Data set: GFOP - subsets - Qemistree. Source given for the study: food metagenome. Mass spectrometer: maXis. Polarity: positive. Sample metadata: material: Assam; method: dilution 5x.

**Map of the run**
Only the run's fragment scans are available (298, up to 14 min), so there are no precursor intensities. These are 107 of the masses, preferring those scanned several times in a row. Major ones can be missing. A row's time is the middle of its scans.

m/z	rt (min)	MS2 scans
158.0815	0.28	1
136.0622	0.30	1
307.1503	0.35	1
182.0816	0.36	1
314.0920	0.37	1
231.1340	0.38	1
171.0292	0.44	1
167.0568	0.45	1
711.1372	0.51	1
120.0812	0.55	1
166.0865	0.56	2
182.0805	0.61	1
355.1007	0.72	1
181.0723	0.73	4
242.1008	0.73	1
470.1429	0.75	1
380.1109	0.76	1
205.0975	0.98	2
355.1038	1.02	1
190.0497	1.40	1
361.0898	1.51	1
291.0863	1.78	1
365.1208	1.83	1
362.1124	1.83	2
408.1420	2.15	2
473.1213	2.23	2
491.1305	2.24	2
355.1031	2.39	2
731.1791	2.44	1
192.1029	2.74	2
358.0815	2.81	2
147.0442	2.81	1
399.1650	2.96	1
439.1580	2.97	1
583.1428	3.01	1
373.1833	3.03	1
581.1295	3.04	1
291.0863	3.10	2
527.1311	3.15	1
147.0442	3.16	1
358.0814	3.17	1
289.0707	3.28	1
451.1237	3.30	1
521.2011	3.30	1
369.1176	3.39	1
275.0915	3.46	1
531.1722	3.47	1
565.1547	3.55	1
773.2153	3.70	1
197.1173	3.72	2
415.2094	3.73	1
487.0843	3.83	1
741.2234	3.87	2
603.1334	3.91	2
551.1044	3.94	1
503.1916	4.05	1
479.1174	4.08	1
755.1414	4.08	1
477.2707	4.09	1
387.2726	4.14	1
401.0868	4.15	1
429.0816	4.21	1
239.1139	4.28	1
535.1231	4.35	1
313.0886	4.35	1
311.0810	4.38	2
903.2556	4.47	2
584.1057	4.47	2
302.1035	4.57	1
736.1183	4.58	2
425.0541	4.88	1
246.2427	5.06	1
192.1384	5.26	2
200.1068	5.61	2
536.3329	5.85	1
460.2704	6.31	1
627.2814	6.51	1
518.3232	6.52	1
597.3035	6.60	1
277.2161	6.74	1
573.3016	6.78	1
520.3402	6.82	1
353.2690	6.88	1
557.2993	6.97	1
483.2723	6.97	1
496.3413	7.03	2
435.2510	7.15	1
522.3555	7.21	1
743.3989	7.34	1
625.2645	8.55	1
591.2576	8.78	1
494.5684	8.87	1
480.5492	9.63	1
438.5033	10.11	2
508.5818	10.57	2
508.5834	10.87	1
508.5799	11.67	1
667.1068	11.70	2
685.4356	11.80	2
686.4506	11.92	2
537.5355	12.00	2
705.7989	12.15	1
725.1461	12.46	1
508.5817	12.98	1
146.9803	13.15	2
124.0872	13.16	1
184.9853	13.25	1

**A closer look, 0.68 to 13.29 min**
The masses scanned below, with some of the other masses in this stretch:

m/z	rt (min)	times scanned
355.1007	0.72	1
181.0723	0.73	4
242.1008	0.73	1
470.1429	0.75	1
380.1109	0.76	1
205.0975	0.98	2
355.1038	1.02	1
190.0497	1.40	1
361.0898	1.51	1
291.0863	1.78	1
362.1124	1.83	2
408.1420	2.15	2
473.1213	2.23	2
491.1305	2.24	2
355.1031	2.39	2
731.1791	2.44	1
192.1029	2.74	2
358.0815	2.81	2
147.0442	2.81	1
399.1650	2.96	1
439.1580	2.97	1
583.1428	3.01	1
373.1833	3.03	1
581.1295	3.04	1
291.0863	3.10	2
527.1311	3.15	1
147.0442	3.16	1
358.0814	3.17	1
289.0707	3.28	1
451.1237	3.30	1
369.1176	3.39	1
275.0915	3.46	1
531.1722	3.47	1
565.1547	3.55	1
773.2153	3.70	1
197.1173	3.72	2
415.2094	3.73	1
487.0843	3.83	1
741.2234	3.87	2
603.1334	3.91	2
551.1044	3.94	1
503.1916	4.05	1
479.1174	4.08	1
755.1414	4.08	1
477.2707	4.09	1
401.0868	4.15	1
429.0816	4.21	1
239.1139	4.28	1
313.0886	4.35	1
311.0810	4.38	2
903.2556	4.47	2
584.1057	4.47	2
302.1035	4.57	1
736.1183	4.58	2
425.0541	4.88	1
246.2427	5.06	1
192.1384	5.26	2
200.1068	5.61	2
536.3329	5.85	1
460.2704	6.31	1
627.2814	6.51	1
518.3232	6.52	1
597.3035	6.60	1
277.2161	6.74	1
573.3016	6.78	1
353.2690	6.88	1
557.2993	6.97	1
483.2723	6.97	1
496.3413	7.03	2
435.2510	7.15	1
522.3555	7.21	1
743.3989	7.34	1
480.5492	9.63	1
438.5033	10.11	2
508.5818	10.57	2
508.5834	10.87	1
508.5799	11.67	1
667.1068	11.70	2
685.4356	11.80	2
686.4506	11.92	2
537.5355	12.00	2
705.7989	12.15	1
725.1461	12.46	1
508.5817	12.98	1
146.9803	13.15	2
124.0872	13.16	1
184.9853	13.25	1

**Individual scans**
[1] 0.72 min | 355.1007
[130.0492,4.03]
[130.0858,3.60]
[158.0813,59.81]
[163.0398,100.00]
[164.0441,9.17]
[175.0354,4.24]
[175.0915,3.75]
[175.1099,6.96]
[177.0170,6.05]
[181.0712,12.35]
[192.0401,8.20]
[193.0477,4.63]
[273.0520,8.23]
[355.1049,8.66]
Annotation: Tentatively Chlorogenic Acid, O=C(C=Cc1ccc(O)c(O)c1)OC1CC(O)(C(=O)O)CC(O)C1O (C16H18O9, [M+H]+). A better scan would help confirm this. Estimated probability 0.67.
Ranked candidates for C16H18O9 [M+H]+:
Chlorogenic Acid, O=C(C=Cc1ccc(O)c(O)c1)OC1CC(O)(C(=O)O)CC(O)C1O 67%
Cryptochlorogenic acid, O=C(C=Cc1ccc(O)c(O)c1)OC1C(O)CC(O)(C(=O)O)CC1O 3%
none of these 30%
Peak formulas, by exact mass:
163.0398: C9H7O3+
181.0712: C6H13O6+
355.1049: C16H19O9+ (precursor)

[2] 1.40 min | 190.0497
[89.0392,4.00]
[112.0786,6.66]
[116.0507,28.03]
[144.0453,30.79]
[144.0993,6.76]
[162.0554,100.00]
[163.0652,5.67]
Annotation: [M+H]+ of C10H7NO3, probably Kynurenic acid, O=C(O)c1cc(=O)c2ccccc2[nH]1. Estimated probability 0.78. Likely class: Quinolines and derivatives.
Ranked candidates for C10H7NO3 [M+H]+:
Kynurenic acid, O=C(O)c1cc(=O)c2ccccc2[nH]1 78%
8-hydroxy-2-quinolinecarboxylic acid, O=C(O)c1ccc2cccc(O)c2n1 5%
none of these 17%
Peak formulas, by exact mass:
89.0392: C7H5+
116.0507: C8H6N+ loss of C2H2O3
144.0453: C9H6NO+ loss of CH2O2
162.0554: C9H8NO2+ loss of CO

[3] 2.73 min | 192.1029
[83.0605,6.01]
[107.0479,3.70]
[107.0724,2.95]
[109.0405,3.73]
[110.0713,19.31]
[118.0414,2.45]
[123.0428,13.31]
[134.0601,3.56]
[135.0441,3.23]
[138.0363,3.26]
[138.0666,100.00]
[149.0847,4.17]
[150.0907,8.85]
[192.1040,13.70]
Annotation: Tentative composition C11H14NO2+. A better scan would help confirm this.

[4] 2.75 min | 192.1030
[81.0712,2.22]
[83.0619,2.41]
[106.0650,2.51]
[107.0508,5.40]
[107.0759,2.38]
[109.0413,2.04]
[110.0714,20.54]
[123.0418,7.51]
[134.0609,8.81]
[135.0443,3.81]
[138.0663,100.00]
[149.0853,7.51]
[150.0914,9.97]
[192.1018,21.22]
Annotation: Tentative composition C11H14NO2+. A better scan would help confirm this.

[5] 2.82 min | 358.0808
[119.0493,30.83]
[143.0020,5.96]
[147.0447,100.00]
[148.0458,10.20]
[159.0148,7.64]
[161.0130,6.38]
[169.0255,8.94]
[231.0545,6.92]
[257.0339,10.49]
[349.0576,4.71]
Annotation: No confident formula. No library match.

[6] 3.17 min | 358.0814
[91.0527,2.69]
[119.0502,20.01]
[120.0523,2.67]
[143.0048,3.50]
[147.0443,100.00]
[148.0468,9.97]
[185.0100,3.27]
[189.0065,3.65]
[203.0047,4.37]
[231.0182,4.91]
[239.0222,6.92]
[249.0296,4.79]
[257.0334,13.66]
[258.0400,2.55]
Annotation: No confident formula. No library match.

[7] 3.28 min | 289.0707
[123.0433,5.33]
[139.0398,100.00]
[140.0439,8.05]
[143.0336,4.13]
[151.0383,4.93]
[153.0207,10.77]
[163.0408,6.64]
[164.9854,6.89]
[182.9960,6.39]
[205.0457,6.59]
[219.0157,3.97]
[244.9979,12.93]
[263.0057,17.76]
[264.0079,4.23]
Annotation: Ion C15H13O6+, likely [M+H]+ of C15H12O6; structure open. A better scan would help confirm this. Estimated probability 0.74.
Ranked candidates:
4-(5,7-dihydroxy-2H-chromen-3-yl)benzene-1,2,3-triol, Oc1cc(O)c2c(c1)OCC(c1ccc(O)c(O)c1O)=C2 as [M+H]+ 5%
Oc1ccc2c(c1)OC1c3c(O)cc(O)cc3OC2C1O as [M+H]+ 3%
Epigallocatechin, Oc1cc(O)c2c(c1)OC(c1cc(O)c(O)c(O)c1)C(O)C2 as [M+H-H2O]+ 3%
none of these 89%
Peak formulas, by exact mass:
123.0433: C7H7O2+
139.0398: C7H7O3+
143.0336: C6H7O4+
151.0383: C8H7O3+

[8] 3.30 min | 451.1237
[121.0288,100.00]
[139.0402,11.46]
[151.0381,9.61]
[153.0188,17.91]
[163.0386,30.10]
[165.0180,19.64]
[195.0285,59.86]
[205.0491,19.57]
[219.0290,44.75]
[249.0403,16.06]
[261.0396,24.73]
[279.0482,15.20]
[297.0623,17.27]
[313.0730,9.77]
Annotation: Tentatively 6C-glucosyl-2-hydroxynaringenin, O=C(CC(=O)c1c(O)cc(O)c(C2OC(CO)C(O)C(O)C2O)c1O)c1ccc(O)cc1 (C21H22O11, [M+H]+). Estimated probability 0.56.
Ranked candidates for C21H22O11 [M+H]+:
6C-glucosyl-2-hydroxynaringenin, O=C(CC(=O)c1c(O)cc(O)c(C2OC(CO)C(O)C(O)C2O)c1O)c1ccc(O)cc1 56%
O=C1CC(O)(c2ccc(O)cc2)Oc2c1c(O)cc(O)c2C1OC(CO)C(O)C(O)C1O 5%
none of these 39%
Peak formulas, by exact mass:
121.0288: C7H5O2+
139.0402: C7H7O3+
153.0188: C7H5O4+
163.0386: C9H7O3+
165.0180: C8H5O4+
195.0285: C9H7O5+
205.0491: C11H9O4+
219.0290: C11H7O5+
249.0403: C12H9O6+
261.0396: C13H9O6+
297.0623: C13H13O8+
313.0730: C17H13O6+

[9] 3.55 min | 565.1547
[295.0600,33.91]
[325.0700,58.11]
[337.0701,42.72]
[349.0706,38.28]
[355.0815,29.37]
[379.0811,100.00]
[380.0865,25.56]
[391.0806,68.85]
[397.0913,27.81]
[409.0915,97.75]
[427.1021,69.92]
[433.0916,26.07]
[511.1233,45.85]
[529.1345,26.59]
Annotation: The ion is C26H29O14+. Estimated probability 1.00.
Peak formulas, by exact mass:
295.0600: C17H11O5+
325.0700: C18H13O6+
337.0701: C19H13O6+
355.0815: C19H15O7+
397.0913: C21H17O8+
427.1021: C22H19O9+
433.0916: C24H17O8+
511.1233: C26H23O11+ loss of 3 H2O
529.1345: C26H25O12+ loss of 2 H2O

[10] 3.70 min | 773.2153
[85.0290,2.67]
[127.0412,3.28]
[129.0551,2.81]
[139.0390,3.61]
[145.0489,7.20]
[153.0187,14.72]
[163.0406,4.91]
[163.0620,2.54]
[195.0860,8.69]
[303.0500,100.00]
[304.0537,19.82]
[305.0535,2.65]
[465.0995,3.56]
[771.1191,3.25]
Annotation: Tentatively Peruvianoside III, CC1OC(OCC2OC(Oc3c(-c4ccc(O)c(O)c4)oc4cc(O)cc(O)c4c3=O)C(OC3OC(CO)C(O)C(O)C3O)C(O)C2O)C(O)C(O)C1O or a related isomer (C33H40O21, [M+H]+). Estimated probability 0.52. Likely class: Flavonoids.
Peak formulas, by exact mass:
145.0489: C6H9O4+
153.0187: C7H5O4+
195.0860: C7H15O6+
303.0500: C15H11O7+

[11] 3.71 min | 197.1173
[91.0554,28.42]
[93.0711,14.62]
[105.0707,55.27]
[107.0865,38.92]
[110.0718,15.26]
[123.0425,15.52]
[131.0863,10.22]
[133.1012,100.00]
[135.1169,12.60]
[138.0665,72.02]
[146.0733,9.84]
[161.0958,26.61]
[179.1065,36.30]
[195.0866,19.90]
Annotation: [M+H]+ of C11H16O3, probably Loliolide, CC1(C)CC(O)CC2(C)OC(=O)C=C12. Estimated probability 0.86.
Ranked candidates for C11H16O3 [M+H]+:
Loliolide, CC1(C)CC(O)CC2(C)OC(=O)C=C12 86%
none of these 14%
Peak formulas, by exact mass:
105.0707: C8H9+ loss of C3H8O3
107.0865: C8H11+ loss of C3H6O3
131.0863: C10H11+
133.1012: C10H13+ loss of CH2O2 + H2O
135.1169: C10H15+ loss of CH2O3
161.0958: C11H13O+ loss of 2 H2O
179.1065: C11H15O2+ loss of H2O

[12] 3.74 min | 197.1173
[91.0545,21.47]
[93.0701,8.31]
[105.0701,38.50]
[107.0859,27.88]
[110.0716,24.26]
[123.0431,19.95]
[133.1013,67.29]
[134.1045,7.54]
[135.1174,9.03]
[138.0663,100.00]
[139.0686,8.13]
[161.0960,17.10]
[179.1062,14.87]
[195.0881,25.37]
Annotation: The ion is C11H17O3+. Estimated probability 1.00.
Peak formulas, by exact mass:
91.0545: C7H7+
93.0701: C7H9+
105.0701: C8H9+ loss of C3H8O3
107.0859: C8H11+ loss of C3H6O3
133.1013: C10H13+ loss of CH2O2 + H2O
135.1174: C10H15+ loss of CH2O3
161.0960: C11H13O+ loss of 2 H2O
179.1062: C11H15O2+ loss of H2O

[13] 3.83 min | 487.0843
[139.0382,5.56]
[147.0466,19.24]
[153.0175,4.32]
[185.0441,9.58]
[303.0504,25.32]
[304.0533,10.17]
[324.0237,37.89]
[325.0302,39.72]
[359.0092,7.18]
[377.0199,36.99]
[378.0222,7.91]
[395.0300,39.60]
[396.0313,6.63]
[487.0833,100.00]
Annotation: The ion is C21H20NaO12+.

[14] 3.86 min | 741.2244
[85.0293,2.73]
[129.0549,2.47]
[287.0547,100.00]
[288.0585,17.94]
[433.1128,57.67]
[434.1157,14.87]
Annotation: Ion C33H41O19+, likely [M+H]+ of C33H40O19; structure open. Estimated probability 1.00. Likely class: Flavonoids.
Ranked candidates for C33H40O19 [M+H]+:
CC1OC(Oc2cc(O)c3c(=O)c(OC4OC(C)C(O)C(O)C4OC4OC(CO)C(O)C(O)C4O)c(-c4ccc(O)cc4)oc3c2)C(O)C(O)C1O 13%
CC1OC(Oc2cc(O)c3c(=O)c(OC4OC(C)C(OC5OC(CO)C(O)C(O)C5O)C(O)C4O)c(-c4ccc(O)cc4)oc3c2)C(O)C(O)C1O 13%
Kaempferol-3-Glucoside-2''-Rhamnoside-7-Rhamnoside, CC1OC(Oc2cc(O)c3c(=O)c(OC4OC(CO)C(O)C(O)C4OC4OC(C)C(O)C(O)C4O)c(-c4ccc(O)cc4)oc3c2)C(O)C(O)C1O 8%
CC1OC(Oc2c(-c3ccc(O)cc3)oc3cc(OC4OC(CO)C(O)C(O)C4OC4OC(C)C(O)C(O)C4O)cc(O)c3c2=O)C(O)C(O)C1O 8%
none of these 58%
Peak formulas, by exact mass:
287.0547: C15H11O6+
433.1128: C21H21O10+

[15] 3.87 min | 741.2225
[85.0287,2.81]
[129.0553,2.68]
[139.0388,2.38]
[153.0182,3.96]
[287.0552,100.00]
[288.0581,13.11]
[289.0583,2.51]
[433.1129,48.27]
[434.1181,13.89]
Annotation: Ion C33H41O19+, likely [M+H]+ of C33H40O19; structure open. Estimated probability 1.00. Likely class: Flavonoids.
Ranked candidates for C33H40O19 [M+H]+:
CC1OC(Oc2cc(O)c3c(=O)c(OC4OC(C)C(O)C(O)C4OC4OC(CO)C(O)C(O)C4O)c(-c4ccc(O)cc4)oc3c2)C(O)C(O)C1O 13%
CC1OC(Oc2cc(O)c3c(=O)c(OC4OC(C)C(OC5OC(CO)C(O)C(O)C5O)C(O)C4O)c(-c4ccc(O)cc4)oc3c2)C(O)C(O)C1O 13%
Kaempferol-3-Glucoside-2''-Rhamnoside-7-Rhamnoside, CC1OC(Oc2cc(O)c3c(=O)c(OC4OC(CO)C(O)C(O)C4OC4OC(C)C(O)C(O)C4O)c(-c4ccc(O)cc4)oc3c2)C(O)C(O)C1O 8%
CC1OC(Oc2c(-c3ccc(O)cc3)oc3cc(OC4OC(CO)C(O)C(O)C4OC4OC(C)C(O)C(O)C4O)cc(O)c3c2=O)C(O)C(O)C1O 8%
none of these 58%
Peak formulas, by exact mass:
287.0552: C15H11O6+
433.1129: C21H21O10+

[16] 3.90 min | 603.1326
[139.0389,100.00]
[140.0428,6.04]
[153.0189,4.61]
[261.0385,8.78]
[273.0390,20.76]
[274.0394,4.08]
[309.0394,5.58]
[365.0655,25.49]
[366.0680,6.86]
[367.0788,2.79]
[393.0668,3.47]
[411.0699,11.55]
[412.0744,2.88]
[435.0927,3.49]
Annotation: Ion C28H27O15+, likely [M+H]+ of C28H26O15; structure open. Estimated probability 0.81. Likely class: Flavonoids.
Peak formulas, by exact mass:
139.0389: C7H7O3+
153.0189: C7H5O4+
261.0385: C13H9O6+
273.0390: C14H9O6+
309.0394: C17H9O6+
365.0655: C20H13O7+
411.0699: C21H15O9+

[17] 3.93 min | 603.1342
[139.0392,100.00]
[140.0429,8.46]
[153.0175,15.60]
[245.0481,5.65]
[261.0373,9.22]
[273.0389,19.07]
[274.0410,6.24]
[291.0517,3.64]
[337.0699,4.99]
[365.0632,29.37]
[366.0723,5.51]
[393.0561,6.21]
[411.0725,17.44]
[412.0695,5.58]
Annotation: Ion C28H27O15+, likely [M+H]+ of C28H26O15; structure open. Estimated probability 0.82. Likely class: Flavonoids.
Peak formulas, by exact mass:
139.0392: C7H7O3+
273.0389: C14H9O6+
337.0699: C19H13O6+
411.0725: C21H15O9+

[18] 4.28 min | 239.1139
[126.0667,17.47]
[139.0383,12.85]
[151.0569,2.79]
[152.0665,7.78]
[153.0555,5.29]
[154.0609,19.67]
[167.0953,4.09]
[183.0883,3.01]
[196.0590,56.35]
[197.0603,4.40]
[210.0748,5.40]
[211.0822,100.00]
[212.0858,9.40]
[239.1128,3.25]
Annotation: Tentatively 8-Ethoxycaffeine, CCOc1nc2c(c(=O)n(C)c(=O)n2C)n1C (C10H14N4O3, [M+H]+). Estimated probability 0.69. Likely class: Imidazopyrimidines.
Ranked candidates for C10H14N4O3 [M+H]+:
8-Ethoxycaffeine, CCOc1nc2c(c(=O)n(C)c(=O)n2C)n1C 69%
none of these 31%
Peak formulas, by exact mass:
126.0667: C5H8N3O+
153.0555: C8H9O3+ loss of C2H6N4
154.0609: C6H8N3O2+ loss of C4H7NO
196.0590: C7H8N4O3+•
211.0822: C8H11N4O3+ loss of C2H4
239.1128: C10H15N4O3+ (precursor)

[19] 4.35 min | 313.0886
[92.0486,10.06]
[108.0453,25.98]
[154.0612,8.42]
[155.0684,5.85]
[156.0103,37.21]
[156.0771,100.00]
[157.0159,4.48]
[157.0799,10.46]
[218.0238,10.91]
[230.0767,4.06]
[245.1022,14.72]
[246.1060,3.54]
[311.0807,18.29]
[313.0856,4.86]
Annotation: By mass alone: 154.0612 C6H8N3O2+, 108.0453 C6H6NO+. No confident formula. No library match.

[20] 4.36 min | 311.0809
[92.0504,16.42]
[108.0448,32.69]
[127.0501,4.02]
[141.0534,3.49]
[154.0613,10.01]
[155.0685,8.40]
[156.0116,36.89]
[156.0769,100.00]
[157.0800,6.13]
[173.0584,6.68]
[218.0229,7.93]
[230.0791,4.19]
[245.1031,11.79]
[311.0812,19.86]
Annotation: [M+H]+ of C12H14N4O4S, probably Sulfadimethoxine, COc1cc(NS(=O)(=O)c2ccc(N)cc2)nc(OC)n1. Estimated probability 0.79. Likely class: Benzene and substituted derivatives.
Ranked candidates for C12H14N4O4S [M+H]+:
Sulfadimethoxine, COc1cc(NS(=O)(=O)c2ccc(N)cc2)nc(OC)n1 79%
sulphamoprine, COc1cc(OC)nc(NS(=O)(=O)c2ccc(N)cc2)n1 9%
Sulfadoxine, COc1ncnc(NS(=O)(=O)c2ccc(N)cc2)c1OC 5%
none of these 7%
Peak formulas, by exact mass:
92.0504: C6H6N+ (*c1ccc(N)cc1)
108.0448: C6H6NO+
127.0501: C5H7N2O2+
154.0613: C6H8N3O2+ (*Nc1cc(OC)nc(OC)n1)
156.0116: C6H6NO2S+ (*S(=O)(=O)c1ccc(N)cc1)
156.0769: C6H10N3O2+ (*Nc1cc(OC)nc(OC)n1)
218.0229: C6H8N3O4S+ (*S(=O)(=O)Nc1cc(OC)nc(OC)n1)
245.1031: C12H13N4O2+ loss of H2O2S
311.0812: C12H15N4O4S+ (precursor)

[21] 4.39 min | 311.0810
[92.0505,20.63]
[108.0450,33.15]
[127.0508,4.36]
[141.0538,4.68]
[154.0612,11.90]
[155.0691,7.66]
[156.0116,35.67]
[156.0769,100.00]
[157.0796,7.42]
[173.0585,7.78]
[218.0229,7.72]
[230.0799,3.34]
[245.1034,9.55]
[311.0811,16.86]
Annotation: [M+H]+ of C12H14N4O4S, probably Sulfadimethoxine, COc1cc(NS(=O)(=O)c2ccc(N)cc2)nc(OC)n1. Estimated probability 0.79. Likely class: Benzene and substituted derivatives.
Ranked candidates for C12H14N4O4S [M+H]+:
Sulfadimethoxine, COc1cc(NS(=O)(=O)c2ccc(N)cc2)nc(OC)n1 79%
sulphamoprine, COc1cc(OC)nc(NS(=O)(=O)c2ccc(N)cc2)n1 9%
Sulfadoxine, COc1ncnc(NS(=O)(=O)c2ccc(N)cc2)c1OC 5%
none of these 7%
Peak formulas, by exact mass:
92.0505: C6H6N+ (*c1ccc(N)cc1)
108.0450: C6H6NO+
127.0508: C5H7N2O2+
154.0612: C6H8N3O2+ (*Nc1cc(OC)nc(OC)n1)
156.0116: C6H6NO2S+ (*S(=O)(=O)c1ccc(N)cc1)
156.0769: C6H10N3O2+ (*Nc1cc(OC)nc(OC)n1)
218.0229: C6H8N3O4S+ (*S(=O)(=O)Nc1cc(OC)nc(OC)n1)
245.1034: C12H13N4O2+ loss of H2O2S
311.0811: C12H15N4O4S+ (precursor)

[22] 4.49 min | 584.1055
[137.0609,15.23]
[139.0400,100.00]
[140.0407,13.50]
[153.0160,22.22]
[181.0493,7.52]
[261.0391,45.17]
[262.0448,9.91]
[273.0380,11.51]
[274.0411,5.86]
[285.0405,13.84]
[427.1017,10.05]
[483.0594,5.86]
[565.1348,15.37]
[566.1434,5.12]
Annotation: By mass alone: 139.0400 C7H7O3+, 137.0609 C8H9O2+. No confident formula. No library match.

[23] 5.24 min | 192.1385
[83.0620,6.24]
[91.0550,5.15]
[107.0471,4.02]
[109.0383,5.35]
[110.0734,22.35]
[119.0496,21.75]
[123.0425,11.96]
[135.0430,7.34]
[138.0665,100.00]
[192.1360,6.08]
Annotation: Tentative composition C12H18NO+. Some main peaks are unassigned, so the spectrum may be mixed.

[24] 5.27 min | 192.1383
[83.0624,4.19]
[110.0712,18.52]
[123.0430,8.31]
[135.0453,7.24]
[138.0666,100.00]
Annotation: Tentative composition C12H18NO+. Some main peaks are unassigned, so the spectrum may be mixed.

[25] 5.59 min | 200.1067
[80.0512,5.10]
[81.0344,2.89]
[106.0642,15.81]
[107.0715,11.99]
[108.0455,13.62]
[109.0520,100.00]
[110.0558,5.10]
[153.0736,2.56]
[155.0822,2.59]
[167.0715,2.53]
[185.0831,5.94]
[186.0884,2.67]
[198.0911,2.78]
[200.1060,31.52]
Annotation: Ion C13H14NO+, likely [M+H]+ of C13H13NO; structure open. Estimated probability 0.90. Likely class: Benzene and substituted derivatives. A better scan would help confirm this.
Peak formulas, by exact mass:
108.0455: C6H6NO+ loss of C7H8
109.0520: C6H7NO+•
200.1060: C13H14NO+ (precursor)

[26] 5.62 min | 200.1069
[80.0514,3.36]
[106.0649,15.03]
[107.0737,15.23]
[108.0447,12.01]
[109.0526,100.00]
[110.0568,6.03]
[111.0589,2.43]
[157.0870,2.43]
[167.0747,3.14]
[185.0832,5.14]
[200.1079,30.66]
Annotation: Tentatively 3-(4-methylanilino)phenol, Cc1ccc(Nc2cccc(O)c2)cc1 or a related isomer (C13H13NO, [M+H]+). Estimated probability 0.51.
Peak formulas, by exact mass:
106.0649: C7H8N+ loss of C6H6O
107.0737: C7H9N+•
108.0447: C6H6NO+ loss of C7H8
109.0526: C6H7NO+•
200.1079: C13H14NO+ (precursor)

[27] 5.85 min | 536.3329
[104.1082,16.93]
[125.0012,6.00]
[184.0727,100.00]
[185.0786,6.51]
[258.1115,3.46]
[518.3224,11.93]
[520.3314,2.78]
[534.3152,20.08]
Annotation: Probably PC 18:1, C26H50NO8P, as [M+H]+. Estimated probability 0.87.
Peak formulas, by exact mass:
104.1082: C5H14NO+
184.0727: C5H15NO4P+
518.3224: C26H49NO7P+ loss of H2O

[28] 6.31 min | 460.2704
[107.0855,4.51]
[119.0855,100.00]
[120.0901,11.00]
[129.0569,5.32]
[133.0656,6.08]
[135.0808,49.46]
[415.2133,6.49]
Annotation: Tentative composition C26H38NO6+. A better scan would help confirm this. Estimated probability 0.79.
Peak formulas, by exact mass:
107.0855: C8H11+
119.0855: C9H11+
133.0656: C9H9O+
135.0808: C9H11O+
415.2133: C24H31O6+ loss of C2H7N

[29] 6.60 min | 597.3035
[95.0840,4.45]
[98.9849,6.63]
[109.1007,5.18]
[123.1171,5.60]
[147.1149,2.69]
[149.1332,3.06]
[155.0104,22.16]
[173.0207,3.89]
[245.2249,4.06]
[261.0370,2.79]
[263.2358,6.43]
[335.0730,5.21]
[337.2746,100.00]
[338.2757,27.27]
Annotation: Tentatively the lipid LPI 18:2 (C27H49O12P, [M+H]+). Estimated probability 0.67.
Peak formulas, by exact mass:
98.9849: H4O4P+
109.1007: C8H13+
123.1171: C9H15+
155.0104: C3H8O5P+
335.0730: C9H20O11P+
337.2746: C21H37O3+

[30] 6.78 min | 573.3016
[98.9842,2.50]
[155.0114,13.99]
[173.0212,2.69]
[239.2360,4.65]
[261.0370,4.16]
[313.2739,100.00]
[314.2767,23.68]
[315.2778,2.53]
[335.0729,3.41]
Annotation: Probably LPI 16:0, C25H49O12P, as [M+H]+. Estimated probability 0.90.
Peak formulas, by exact mass:
155.0114: C3H8O5P+
239.2360: C16H31O+
261.0370: C6H14O9P+
313.2739: C19H37O3+

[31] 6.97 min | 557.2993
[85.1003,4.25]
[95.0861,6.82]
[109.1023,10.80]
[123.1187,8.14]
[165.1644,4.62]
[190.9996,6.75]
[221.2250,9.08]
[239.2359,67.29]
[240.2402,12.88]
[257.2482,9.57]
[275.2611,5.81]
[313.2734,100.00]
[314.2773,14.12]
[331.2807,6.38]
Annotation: Tentatively the lipid SQMG 16:0 (C25H48O11S, [M+H]+). Another ion of the same compound would help confirm this. Estimated probability 0.66.
Peak formulas, by exact mass:
95.0861: C7H11+
109.1023: C8H13+
165.1644: C12H21+
257.2482: C16H33O2+
313.2734: C19H37O3+

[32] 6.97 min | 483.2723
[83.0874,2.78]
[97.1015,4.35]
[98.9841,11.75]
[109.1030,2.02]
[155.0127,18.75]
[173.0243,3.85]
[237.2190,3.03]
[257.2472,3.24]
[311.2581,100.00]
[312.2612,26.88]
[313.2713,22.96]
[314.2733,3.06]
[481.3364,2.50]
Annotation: Tentatively the lipid LPG 16:1 (C22H43O9P, [M+H]+). Estimated probability 0.57.
Peak formulas, by exact mass:
97.1015: C7H13+
98.9841: H4O4P+
311.2581: C19H35O3+

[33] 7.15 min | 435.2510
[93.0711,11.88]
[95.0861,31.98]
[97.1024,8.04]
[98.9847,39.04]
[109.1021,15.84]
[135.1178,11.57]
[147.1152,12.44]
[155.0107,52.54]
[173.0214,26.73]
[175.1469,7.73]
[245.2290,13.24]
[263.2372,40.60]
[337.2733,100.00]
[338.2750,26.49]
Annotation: Probably LPA 18:2, C21H39O7P, as [M+H]+. Estimated probability 0.77.
Peak formulas, by exact mass:
95.0861: C7H11+
98.9847: H4O4P+
109.1021: C8H13+
135.1178: C10H15+
155.0107: C3H8O5P+
173.0214: C3H10O6P+
263.2372: C18H31O+
337.2733: C21H37O3+ loss of H3PO4

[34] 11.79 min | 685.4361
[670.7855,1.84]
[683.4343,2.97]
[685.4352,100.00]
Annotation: The ion is C42H63NaO4P+. Another ion of the same compound would help confirm this.

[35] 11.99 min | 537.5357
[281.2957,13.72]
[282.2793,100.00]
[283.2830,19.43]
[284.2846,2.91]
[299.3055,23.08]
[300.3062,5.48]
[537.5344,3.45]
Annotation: Tentatively N-[2-(hexadecanoylamino)ethyl]hexadecanamide, CCCCCCCCCCCCCCCC(=O)NCCNC(=O)CCCCCCCCCCCCCCC or a related isomer (C34H68N2O2, [M+H]+). Estimated probability 0.68. Likely class: Fatty Acyls.
Peak formulas, by exact mass:
281.2957: C18H37N2+
282.2793: C18H36NO+
299.3055: C18H39N2O+
537.5344: C34H69N2O2+ (precursor)

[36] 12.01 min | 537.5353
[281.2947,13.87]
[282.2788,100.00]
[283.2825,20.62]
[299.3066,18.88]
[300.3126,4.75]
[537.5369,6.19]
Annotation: Tentatively N-[2-(hexadecanoylamino)ethyl]hexadecanamide, CCCCCCCCCCCCCCCC(=O)NCCNC(=O)CCCCCCCCCCCCCCC or a related isomer (C34H68N2O2, [M+H]+). Estimated probability 0.68.
Peak formulas, by exact mass:
281.2947: C18H37N2+
282.2788: C18H36NO+
299.3066: C18H39N2O+
537.5369: C34H69N2O2+ (precursor)

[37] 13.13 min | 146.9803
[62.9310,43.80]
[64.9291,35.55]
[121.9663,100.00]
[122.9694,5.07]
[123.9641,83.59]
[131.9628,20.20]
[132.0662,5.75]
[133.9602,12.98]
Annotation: Reads as inorganic or metal-containing ion. Estimated probability 0.80.

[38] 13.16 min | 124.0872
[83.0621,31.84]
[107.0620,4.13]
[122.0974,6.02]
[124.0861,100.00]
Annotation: The ion is C6H10N3+.

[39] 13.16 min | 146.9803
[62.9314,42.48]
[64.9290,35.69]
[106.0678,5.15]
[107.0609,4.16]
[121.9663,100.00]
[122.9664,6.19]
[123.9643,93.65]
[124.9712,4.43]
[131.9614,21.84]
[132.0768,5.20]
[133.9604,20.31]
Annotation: Reads as inorganic or metal-containing ion. Estimated probability 0.80.

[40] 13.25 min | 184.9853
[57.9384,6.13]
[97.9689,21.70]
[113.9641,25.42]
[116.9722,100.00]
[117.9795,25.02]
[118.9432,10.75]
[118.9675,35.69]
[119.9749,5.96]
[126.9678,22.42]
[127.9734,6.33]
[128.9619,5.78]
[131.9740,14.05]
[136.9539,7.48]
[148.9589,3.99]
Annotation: Reads as inorganic or metal-containing ion. Estimated probability 0.80.

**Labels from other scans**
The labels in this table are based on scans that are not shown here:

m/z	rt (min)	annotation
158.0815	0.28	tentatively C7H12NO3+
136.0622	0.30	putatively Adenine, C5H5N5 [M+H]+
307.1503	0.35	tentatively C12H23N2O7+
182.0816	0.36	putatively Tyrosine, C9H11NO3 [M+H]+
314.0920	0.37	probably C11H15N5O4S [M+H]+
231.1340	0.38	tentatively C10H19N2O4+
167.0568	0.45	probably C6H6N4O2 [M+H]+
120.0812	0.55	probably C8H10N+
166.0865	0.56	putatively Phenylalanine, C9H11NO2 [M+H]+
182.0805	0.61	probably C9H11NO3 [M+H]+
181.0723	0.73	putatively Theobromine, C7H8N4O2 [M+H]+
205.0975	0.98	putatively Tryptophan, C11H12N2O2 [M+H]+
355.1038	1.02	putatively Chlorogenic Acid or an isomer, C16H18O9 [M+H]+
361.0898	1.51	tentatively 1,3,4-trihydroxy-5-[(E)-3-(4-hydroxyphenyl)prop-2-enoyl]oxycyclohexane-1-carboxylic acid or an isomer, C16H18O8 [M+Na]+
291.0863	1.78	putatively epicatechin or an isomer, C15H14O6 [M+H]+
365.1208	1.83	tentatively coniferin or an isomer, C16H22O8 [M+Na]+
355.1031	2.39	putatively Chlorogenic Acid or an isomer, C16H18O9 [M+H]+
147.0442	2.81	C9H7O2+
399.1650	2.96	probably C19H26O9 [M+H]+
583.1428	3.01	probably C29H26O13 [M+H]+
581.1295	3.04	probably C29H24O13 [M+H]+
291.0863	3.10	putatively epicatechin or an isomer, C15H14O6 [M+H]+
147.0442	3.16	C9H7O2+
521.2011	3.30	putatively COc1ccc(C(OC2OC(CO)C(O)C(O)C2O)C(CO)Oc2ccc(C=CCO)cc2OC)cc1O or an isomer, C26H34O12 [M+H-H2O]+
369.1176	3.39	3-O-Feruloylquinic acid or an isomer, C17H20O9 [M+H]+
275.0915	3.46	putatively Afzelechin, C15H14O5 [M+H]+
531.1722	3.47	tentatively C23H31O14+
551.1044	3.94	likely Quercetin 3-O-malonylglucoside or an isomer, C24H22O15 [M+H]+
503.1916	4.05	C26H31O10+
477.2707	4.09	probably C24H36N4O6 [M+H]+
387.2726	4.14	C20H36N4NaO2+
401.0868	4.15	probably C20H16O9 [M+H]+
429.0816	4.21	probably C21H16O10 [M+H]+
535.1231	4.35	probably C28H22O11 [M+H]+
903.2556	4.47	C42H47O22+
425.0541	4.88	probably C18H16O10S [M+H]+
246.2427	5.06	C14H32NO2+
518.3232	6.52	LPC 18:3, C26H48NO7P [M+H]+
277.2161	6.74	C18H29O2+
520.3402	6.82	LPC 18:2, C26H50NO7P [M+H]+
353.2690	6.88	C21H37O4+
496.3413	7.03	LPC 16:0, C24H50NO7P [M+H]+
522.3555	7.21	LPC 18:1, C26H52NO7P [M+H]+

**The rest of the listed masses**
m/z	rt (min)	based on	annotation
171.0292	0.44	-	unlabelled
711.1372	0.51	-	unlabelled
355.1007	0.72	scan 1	tentatively Chlorogenic Acid, C16H18O9 [M+H]+
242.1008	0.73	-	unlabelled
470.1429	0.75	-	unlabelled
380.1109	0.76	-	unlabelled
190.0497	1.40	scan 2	likely Kynurenic acid, C10H7NO3 [M+H]+
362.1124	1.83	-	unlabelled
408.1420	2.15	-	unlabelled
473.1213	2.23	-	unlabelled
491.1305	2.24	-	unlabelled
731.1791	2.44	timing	probably [2M+Na]+ of the molecule that gives 355.1031 (putatively Chlorogenic Acid or an isomer)
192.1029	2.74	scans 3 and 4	tentatively C11H14NO2+
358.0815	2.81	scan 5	unlabelled
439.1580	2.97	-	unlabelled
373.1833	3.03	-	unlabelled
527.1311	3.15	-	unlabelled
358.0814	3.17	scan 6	unlabelled
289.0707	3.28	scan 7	probably C15H12O6 [M+H]+
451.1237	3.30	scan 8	tentatively 6C-glucosyl-2-hydroxynaringenin, C21H22O11 [M+H]+
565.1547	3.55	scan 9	C26H29O14+
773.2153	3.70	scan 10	tentatively Peruvianoside III or an isomer, C33H40O21 [M+H]+
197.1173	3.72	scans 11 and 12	likely Loliolide, C11H16O3 [M+H]+
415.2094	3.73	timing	probably [2M+Na]+ of the molecule that gives 197.1173 (likely Loliolide)
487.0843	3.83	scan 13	probably C21H20NaO12+
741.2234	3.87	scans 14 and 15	probably C33H40O19 [M+H]+
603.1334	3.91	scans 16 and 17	probably C28H26O15 [M+H]+
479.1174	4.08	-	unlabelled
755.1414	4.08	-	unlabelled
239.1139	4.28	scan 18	tentatively 8-Ethoxycaffeine, C10H14N4O3 [M+H]+
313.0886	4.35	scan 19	unlabelled
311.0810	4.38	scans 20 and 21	likely Sulfadimethoxine, C12H14N4O4S [M+H]+, often an added standard
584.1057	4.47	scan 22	unlabelled
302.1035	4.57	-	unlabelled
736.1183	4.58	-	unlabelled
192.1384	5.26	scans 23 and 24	tentatively C12H18NO+ (the spectrum may be mixed)
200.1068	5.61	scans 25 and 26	tentatively 3-(4-methylanilino)phenol or an isomer, C13H13NO [M+H]+
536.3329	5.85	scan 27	likely PC 18:1, C26H50NO8P [M+H]+
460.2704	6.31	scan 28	tentatively C26H38NO6+
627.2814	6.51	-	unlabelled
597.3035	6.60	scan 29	tentatively LPI 18:2, C27H49O12P [M+H]+
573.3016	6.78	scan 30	likely LPI 16:0, C25H49O12P [M+H]+
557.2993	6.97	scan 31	tentatively SQMG 16:0, C25H48O11S [M+H]+
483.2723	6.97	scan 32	tentatively LPG 16:1, C22H43O9P [M+H]+
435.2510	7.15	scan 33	likely LPA 18:2, C21H39O7P [M+H]+
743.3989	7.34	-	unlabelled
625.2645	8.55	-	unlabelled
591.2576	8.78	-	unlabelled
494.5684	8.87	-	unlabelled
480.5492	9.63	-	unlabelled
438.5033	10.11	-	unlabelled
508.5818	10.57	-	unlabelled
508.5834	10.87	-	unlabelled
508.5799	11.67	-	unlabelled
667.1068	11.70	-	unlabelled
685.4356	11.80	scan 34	probably C42H63NaO4P+
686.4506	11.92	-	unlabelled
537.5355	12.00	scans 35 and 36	tentatively N-[2-(hexadecanoylamino)ethyl]hexadecanamide or an isomer, C34H68N2O2 [M+H]+, usually a lab contaminant
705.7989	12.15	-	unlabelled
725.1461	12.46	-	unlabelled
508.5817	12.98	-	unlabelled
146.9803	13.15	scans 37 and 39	probably an inorganic or metal-containing ion
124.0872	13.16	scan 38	probably C6H10N3+
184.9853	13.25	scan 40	probably an inorganic or metal-containing ion

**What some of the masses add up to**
- At 2.39 min, 2 masses probably come from one molecule, putatively Chlorogenic Acid or an isomer (C16H18O9): 355.1031 [M+H]+ and 731.1791 [2M+Na]+.
- At 3.72 min, 2 masses probably come from one molecule, likely Loliolide (C11H16O3): 197.1173 [M+H]+ and 415.2094 [2M+Na]+.